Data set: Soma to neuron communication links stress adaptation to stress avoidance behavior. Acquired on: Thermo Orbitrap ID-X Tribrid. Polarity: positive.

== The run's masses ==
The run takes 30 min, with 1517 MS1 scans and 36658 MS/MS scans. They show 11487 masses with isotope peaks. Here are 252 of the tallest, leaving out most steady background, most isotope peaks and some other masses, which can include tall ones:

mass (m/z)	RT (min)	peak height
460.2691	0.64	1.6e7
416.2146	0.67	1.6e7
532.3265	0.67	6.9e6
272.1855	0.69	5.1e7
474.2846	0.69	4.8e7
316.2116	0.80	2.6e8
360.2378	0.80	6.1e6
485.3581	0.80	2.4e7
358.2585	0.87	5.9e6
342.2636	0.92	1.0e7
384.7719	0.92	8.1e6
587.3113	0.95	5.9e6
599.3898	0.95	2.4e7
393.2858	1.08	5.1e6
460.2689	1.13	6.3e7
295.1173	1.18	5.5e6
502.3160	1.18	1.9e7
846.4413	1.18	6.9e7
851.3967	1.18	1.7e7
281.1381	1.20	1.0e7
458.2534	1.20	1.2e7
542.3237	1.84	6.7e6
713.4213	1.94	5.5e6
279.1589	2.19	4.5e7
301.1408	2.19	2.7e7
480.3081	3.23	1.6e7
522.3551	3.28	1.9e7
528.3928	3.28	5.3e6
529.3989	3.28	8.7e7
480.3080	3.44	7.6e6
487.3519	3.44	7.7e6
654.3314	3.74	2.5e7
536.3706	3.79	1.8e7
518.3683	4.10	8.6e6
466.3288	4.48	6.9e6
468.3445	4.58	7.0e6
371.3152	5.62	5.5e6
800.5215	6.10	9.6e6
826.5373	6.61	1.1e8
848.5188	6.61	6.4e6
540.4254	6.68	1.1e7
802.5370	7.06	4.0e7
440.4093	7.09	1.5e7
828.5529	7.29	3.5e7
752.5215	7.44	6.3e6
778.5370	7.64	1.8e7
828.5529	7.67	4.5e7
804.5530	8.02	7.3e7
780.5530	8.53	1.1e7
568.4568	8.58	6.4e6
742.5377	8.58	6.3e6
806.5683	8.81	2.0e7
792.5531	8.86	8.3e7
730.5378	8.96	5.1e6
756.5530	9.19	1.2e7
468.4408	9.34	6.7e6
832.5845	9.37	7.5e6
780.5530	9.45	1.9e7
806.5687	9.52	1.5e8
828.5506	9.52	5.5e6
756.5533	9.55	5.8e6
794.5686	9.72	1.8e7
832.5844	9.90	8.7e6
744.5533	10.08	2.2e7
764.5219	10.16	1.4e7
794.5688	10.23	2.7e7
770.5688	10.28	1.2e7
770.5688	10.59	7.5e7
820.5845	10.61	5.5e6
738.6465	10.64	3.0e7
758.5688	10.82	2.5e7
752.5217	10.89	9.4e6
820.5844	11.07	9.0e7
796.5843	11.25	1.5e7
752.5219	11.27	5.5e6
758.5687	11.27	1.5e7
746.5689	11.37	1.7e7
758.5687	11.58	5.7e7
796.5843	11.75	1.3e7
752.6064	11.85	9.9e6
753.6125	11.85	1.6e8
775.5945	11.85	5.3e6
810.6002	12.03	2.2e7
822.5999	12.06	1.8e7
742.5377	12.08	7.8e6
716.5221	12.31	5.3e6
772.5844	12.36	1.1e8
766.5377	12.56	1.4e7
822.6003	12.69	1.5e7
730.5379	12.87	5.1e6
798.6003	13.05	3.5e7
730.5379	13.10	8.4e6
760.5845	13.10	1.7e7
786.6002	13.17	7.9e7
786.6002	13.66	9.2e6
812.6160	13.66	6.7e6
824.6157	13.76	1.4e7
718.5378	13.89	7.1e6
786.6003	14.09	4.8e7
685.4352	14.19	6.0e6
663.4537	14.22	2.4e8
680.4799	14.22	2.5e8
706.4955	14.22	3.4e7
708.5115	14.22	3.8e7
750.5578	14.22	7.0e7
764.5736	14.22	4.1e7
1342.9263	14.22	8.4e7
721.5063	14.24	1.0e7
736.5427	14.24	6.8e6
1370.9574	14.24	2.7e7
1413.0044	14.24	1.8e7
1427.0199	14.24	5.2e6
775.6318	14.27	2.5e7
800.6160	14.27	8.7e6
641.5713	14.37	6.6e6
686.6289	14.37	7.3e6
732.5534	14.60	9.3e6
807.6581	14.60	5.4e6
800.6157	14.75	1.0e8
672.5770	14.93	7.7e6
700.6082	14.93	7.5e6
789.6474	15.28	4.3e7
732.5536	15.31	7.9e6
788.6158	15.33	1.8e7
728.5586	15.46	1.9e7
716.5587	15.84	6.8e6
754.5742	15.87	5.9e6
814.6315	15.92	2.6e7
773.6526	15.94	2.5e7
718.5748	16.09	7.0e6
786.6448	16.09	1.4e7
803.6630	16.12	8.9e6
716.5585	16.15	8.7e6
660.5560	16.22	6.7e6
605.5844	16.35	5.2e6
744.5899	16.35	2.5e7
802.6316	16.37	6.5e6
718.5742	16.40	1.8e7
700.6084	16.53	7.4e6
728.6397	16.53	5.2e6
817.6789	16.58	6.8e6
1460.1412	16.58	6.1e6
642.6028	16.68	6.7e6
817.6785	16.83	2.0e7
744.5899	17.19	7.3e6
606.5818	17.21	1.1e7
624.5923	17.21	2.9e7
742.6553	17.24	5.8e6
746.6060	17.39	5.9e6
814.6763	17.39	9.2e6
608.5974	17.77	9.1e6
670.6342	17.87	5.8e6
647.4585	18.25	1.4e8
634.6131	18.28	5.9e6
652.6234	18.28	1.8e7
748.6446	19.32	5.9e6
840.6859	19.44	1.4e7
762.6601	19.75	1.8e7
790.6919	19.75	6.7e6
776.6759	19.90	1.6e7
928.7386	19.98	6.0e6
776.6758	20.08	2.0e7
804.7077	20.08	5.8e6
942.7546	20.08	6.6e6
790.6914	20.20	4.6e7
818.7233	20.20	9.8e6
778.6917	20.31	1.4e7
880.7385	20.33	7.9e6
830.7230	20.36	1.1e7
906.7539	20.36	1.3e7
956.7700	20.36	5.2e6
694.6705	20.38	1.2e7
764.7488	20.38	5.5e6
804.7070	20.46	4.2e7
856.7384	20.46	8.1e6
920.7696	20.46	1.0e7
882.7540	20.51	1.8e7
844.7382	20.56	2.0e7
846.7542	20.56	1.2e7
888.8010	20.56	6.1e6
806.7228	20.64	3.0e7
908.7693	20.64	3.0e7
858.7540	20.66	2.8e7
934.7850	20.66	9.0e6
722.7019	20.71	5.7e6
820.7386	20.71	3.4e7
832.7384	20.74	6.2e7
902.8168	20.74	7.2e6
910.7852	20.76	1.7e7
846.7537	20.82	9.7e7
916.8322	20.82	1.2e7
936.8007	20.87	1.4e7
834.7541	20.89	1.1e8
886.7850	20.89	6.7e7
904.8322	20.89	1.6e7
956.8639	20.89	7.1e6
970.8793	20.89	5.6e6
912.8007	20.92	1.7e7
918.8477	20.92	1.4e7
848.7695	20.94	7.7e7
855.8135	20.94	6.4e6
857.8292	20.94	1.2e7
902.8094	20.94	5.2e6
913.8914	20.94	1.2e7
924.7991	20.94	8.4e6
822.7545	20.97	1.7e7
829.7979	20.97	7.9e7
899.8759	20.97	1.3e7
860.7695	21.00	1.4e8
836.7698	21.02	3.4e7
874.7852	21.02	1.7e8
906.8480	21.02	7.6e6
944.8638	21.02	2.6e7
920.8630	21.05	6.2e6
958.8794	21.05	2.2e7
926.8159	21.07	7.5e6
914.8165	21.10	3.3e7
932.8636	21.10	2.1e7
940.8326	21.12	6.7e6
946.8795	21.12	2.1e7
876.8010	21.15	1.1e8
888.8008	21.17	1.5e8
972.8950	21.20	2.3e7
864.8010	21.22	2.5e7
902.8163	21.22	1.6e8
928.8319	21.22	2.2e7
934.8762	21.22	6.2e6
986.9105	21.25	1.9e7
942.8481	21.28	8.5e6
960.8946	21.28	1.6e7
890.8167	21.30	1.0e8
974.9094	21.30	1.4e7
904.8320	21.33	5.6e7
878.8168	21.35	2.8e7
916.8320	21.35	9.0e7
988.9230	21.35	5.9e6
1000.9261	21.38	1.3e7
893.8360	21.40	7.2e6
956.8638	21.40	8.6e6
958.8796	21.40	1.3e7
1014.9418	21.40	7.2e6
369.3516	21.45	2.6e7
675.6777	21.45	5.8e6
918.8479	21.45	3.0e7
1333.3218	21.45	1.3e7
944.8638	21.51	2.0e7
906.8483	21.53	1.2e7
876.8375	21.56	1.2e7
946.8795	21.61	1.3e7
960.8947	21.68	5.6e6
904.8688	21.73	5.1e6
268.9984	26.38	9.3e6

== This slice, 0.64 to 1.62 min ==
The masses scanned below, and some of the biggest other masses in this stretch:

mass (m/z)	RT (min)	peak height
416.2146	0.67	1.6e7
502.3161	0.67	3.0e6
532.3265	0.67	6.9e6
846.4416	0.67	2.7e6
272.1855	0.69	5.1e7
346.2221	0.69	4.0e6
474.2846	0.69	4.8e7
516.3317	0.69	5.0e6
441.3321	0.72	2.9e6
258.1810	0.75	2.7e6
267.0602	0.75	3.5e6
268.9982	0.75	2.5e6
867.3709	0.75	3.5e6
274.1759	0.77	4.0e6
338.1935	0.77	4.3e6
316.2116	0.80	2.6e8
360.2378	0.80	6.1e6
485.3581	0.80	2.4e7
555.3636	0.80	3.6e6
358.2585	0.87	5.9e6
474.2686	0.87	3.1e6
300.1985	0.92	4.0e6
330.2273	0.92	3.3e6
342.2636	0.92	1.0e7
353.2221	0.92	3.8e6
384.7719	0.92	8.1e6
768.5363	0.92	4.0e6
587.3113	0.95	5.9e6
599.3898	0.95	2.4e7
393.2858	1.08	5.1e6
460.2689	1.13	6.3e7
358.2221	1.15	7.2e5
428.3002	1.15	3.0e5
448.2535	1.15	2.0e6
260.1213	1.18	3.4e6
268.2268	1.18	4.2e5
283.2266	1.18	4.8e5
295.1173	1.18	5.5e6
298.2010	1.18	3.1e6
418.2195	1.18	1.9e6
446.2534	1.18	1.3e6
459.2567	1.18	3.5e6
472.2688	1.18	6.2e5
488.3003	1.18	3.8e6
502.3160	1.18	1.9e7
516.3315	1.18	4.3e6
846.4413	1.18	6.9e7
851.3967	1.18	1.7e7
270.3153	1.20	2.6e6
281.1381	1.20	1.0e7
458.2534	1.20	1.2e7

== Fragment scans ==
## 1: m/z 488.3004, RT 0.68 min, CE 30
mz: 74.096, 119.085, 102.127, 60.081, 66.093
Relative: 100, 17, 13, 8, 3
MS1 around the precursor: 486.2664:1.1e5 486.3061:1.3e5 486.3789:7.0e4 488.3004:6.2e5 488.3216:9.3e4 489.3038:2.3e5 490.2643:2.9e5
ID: Best ion formula, uncertain: C28H42NO6+. A better scan would help confirm this. Confidence 0.83.

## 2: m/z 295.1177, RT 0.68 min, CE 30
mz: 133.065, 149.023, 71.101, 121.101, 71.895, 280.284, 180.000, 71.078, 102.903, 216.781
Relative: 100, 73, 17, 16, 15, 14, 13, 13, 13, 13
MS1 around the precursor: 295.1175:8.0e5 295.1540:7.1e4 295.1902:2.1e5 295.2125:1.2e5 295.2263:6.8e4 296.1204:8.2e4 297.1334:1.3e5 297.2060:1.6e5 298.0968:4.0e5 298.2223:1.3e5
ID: Neutral losses: C6H10O5 to 133.065. Best ion formula, uncertain: C15H19O6+. A better scan would help confirm this. Confidence 0.88.

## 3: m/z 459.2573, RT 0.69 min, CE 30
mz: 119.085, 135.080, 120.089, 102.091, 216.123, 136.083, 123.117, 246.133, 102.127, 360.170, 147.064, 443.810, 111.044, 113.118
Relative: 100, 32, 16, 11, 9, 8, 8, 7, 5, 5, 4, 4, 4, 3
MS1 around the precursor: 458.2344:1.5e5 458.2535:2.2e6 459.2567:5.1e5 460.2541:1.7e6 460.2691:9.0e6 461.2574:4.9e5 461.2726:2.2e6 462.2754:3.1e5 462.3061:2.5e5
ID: Low-mass fragments fit 135.080 C9H11O+, 123.117 C9H15+, 119.085 C9H11+, 102.127 C6H16N+, 102.091 C5H12NO+. No formula scored well. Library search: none.

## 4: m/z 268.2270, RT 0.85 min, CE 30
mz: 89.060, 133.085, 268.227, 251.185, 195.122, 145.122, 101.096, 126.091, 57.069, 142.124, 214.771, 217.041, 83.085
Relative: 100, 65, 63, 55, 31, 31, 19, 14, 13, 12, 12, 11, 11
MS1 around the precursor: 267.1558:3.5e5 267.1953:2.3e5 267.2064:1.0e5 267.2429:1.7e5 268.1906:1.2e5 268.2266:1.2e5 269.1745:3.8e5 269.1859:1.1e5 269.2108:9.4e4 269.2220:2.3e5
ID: Ion formula C16H30NO2+; adduct and structure open. A better scan would help confirm this. Confidence 0.98. The spectrum may be mixed.

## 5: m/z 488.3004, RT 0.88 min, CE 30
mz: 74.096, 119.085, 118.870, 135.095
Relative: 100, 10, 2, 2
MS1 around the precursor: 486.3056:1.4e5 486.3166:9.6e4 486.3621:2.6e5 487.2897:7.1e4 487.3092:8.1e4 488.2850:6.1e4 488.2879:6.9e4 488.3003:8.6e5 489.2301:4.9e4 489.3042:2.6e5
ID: Best ion formula, uncertain: C28H42NO6+. Confidence 0.81.

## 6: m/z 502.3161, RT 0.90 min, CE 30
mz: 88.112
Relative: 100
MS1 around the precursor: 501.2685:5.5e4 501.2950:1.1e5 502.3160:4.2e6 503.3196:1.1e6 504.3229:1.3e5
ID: The ion is best explained as C29H44NO6+.

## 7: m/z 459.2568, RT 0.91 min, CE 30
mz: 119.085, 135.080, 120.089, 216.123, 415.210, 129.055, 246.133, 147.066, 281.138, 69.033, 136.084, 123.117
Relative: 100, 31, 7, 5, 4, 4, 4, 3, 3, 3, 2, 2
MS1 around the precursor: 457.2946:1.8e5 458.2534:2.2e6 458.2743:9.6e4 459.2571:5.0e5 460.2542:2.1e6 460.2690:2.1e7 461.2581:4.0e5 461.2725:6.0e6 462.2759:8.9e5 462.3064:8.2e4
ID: Low-mass fragments fit 135.080 C9H11O+, 119.085 C9H11+. No formula scored well. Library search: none.

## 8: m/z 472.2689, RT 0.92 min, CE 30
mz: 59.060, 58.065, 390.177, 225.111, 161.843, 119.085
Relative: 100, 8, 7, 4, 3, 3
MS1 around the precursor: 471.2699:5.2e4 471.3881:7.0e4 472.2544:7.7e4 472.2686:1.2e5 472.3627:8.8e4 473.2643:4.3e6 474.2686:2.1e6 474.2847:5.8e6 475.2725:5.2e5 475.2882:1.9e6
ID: Low-mass fragments fit 59.060 C2H7N2+, 58.065 C3H8N+. No formula scored well. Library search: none. The spectrum may be mixed.

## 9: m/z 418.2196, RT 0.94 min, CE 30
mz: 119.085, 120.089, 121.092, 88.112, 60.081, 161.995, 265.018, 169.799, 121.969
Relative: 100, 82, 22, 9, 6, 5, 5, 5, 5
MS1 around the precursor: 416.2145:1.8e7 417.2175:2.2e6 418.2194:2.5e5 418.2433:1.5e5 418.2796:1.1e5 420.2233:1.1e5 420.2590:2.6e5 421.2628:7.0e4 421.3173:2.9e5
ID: Low-mass fragments fit 119.085 C9H11+, 88.112 C5H14N+, 60.081 C3H10N+. No formula scored well. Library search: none. The spectrum may be mixed.

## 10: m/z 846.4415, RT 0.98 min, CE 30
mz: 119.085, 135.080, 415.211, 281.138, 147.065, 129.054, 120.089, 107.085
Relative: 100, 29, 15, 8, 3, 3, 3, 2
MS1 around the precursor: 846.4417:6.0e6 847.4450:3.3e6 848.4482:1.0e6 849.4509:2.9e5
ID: Best ion formula, uncertain: C48H64NO12+. Another ion of the same compound would help confirm this. Confidence 0.69.

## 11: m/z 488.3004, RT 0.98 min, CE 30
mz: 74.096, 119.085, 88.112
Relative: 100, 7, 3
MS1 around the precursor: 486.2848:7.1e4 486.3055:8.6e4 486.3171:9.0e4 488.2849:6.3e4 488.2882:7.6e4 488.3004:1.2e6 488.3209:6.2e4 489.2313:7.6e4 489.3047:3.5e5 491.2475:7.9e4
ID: Best ion formula, uncertain: C28H42NO6+. A better scan would help confirm this. Confidence 0.79.

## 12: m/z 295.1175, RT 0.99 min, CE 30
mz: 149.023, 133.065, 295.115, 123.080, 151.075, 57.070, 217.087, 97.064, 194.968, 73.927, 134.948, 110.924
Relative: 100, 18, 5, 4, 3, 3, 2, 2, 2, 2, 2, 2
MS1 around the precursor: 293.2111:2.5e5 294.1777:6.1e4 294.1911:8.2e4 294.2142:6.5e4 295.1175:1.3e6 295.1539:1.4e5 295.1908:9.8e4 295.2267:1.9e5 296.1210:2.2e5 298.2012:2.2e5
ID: Fragments: 149.023 C8H5O3+, 133.065 C9H9O+, 123.080 C8H11O+. Best ion formula, uncertain: C15H19O6+. Confidence 0.83.

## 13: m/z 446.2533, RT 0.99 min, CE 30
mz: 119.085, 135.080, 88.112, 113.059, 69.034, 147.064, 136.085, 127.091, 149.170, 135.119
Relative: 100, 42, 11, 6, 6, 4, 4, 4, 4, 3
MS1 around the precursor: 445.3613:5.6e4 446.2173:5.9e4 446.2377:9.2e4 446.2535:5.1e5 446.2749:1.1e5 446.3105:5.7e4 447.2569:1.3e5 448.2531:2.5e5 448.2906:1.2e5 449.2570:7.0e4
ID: Peaks explained: 135.080 C9H11O+, 119.085 C9H11+. Likely formula C25H32O6 ([M+NH4]+, ion C25H36NO6+). Confidence 0.86.
Possible structures for C25H32O6 [M+NH4]+ (probability):
  Cc1ccc(C2OC(C(O)CO)C3OC(c4ccc(C)c(C)c4)OC(C)C3O2)cc1C (13%)
  Cc1ccc(C2OC3COC(c4ccc(C(C)C)cc4)OC3C(C(O)CO)O2)cc1C (9%)
  Cc1ccc(C2OCC3OC(c4ccc(C(C)C)cc4)OC(C(O)CO)C3O2)cc1C (5%)
  none of these (73%)

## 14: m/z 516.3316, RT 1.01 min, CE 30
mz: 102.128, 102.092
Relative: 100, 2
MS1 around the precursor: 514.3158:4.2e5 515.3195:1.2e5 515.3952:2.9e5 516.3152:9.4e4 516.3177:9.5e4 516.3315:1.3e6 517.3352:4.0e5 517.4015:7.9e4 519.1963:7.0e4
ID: Level 4: C30H46NO6+.

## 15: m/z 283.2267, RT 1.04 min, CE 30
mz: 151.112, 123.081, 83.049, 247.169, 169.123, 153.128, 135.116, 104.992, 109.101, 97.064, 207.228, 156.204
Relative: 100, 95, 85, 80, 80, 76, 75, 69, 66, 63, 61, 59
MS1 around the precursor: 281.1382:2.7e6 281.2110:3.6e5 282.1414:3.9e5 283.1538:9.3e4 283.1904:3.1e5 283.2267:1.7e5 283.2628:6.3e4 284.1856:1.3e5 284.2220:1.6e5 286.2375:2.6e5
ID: Best ion formula, uncertain: C17H31O3+. Confidence 0.68. The spectrum may be mixed.
Possible structures for C17H30O3 [M+H]+ (probability):
  CC1CC2(C)COC1C(C)C21OC(C)C(C)C(O)C1C (6%)
  ethyl (E)-3,7-dimethyl-9-(oxolan-2-yl)non-2-enoate, CCOC(=O)C=C(C)CCCC(C)CCC1CCCO1 (3%)
  none of these (91%)

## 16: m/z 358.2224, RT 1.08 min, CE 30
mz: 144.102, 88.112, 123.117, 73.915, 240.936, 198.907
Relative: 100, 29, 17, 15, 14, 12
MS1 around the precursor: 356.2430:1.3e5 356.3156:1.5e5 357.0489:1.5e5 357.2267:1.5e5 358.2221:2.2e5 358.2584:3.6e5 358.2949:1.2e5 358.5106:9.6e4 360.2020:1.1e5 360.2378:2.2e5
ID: Best ion formula, uncertain: C18H32NO6+. Confidence 0.82. The spectrum may be mixed.

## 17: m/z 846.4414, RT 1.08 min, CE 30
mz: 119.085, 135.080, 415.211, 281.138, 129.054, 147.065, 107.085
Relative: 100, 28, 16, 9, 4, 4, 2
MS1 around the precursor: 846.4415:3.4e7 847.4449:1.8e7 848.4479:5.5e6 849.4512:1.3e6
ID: Best ion formula, uncertain: C48H64NO12+. Another ion of the same compound would help confirm this. Confidence 0.67.

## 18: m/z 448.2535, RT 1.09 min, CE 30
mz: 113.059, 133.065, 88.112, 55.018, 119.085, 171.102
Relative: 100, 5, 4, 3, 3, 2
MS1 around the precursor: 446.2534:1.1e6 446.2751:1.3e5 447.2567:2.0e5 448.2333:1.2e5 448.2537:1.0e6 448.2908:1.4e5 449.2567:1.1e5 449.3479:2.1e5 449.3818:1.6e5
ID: Ion formula C21H38NO9+; adduct and structure open. Another ion of the same compound would help confirm this. Confidence 0.96.

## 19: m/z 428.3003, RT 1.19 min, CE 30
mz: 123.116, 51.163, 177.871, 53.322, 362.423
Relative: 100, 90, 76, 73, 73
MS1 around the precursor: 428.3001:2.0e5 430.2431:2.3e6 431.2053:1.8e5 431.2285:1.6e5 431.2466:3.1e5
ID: Best ion formula, uncertain: C23H42NO6+. Much of the strong signal is not assigned to this ion.

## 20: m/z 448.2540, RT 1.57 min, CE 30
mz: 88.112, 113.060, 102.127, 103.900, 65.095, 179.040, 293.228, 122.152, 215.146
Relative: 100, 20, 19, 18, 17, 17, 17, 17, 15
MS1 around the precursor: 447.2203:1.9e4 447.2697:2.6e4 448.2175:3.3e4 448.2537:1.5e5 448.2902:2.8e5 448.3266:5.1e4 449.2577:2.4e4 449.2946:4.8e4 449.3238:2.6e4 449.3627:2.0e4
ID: Best ion formula, uncertain: C21H38NO9+. Another ion of the same compound would help confirm this. Confidence 0.78. The spectrum may be mixed.

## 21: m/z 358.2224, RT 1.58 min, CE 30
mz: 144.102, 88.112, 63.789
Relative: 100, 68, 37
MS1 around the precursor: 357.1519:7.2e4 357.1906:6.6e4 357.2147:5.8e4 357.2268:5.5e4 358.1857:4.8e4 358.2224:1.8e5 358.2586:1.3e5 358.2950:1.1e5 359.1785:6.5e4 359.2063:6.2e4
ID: Best ion formula, uncertain: C18H32NO6+. A better scan would help confirm this. Confidence 0.83. The spectrum may be mixed.

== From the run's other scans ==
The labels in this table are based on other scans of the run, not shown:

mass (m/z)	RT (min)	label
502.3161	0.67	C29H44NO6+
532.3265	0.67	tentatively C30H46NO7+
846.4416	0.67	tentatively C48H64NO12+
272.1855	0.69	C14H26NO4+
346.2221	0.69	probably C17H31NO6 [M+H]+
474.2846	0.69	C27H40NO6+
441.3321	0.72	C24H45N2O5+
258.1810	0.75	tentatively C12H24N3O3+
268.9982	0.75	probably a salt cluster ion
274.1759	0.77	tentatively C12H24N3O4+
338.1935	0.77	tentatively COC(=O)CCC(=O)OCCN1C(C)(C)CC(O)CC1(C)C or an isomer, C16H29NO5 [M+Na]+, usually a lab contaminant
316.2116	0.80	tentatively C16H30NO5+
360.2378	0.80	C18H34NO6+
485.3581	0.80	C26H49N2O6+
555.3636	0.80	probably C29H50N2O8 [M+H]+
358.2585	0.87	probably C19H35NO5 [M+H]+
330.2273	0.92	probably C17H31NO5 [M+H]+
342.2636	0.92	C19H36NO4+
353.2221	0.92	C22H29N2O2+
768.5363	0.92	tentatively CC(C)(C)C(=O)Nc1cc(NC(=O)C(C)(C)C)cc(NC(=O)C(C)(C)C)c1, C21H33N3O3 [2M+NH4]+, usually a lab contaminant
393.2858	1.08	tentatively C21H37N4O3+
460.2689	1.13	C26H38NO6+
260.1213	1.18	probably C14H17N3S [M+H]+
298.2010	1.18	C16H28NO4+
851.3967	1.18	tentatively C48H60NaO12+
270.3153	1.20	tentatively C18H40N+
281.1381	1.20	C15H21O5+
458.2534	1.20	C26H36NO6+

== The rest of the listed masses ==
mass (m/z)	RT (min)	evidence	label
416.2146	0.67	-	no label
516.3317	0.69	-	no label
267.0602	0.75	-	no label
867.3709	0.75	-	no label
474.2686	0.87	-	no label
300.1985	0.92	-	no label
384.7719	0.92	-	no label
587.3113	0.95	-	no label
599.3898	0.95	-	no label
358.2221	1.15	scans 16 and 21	tentatively C18H32NO6+ (the spectrum may be mixed)
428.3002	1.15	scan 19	tentatively C23H42NO6+ (the spectrum may be mixed)
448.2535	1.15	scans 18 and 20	probably C21H38NO9+
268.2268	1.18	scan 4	probably C16H30NO2+ (the spectrum may be mixed)
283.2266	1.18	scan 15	tentatively C17H31O3+ (the spectrum may be mixed)
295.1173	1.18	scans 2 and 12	tentatively C15H19O6+
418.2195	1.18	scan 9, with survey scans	probably an isotope peak of 415.2112
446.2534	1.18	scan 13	probably C25H32O6 [M+NH4]+
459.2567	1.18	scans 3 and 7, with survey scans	probably an isotope peak of 458.2534
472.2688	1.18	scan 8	no label
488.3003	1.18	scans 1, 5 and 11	tentatively C28H42NO6+
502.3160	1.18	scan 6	C29H44NO6+
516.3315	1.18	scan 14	C30H46NO6+
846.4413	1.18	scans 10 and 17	tentatively C48H64NO12+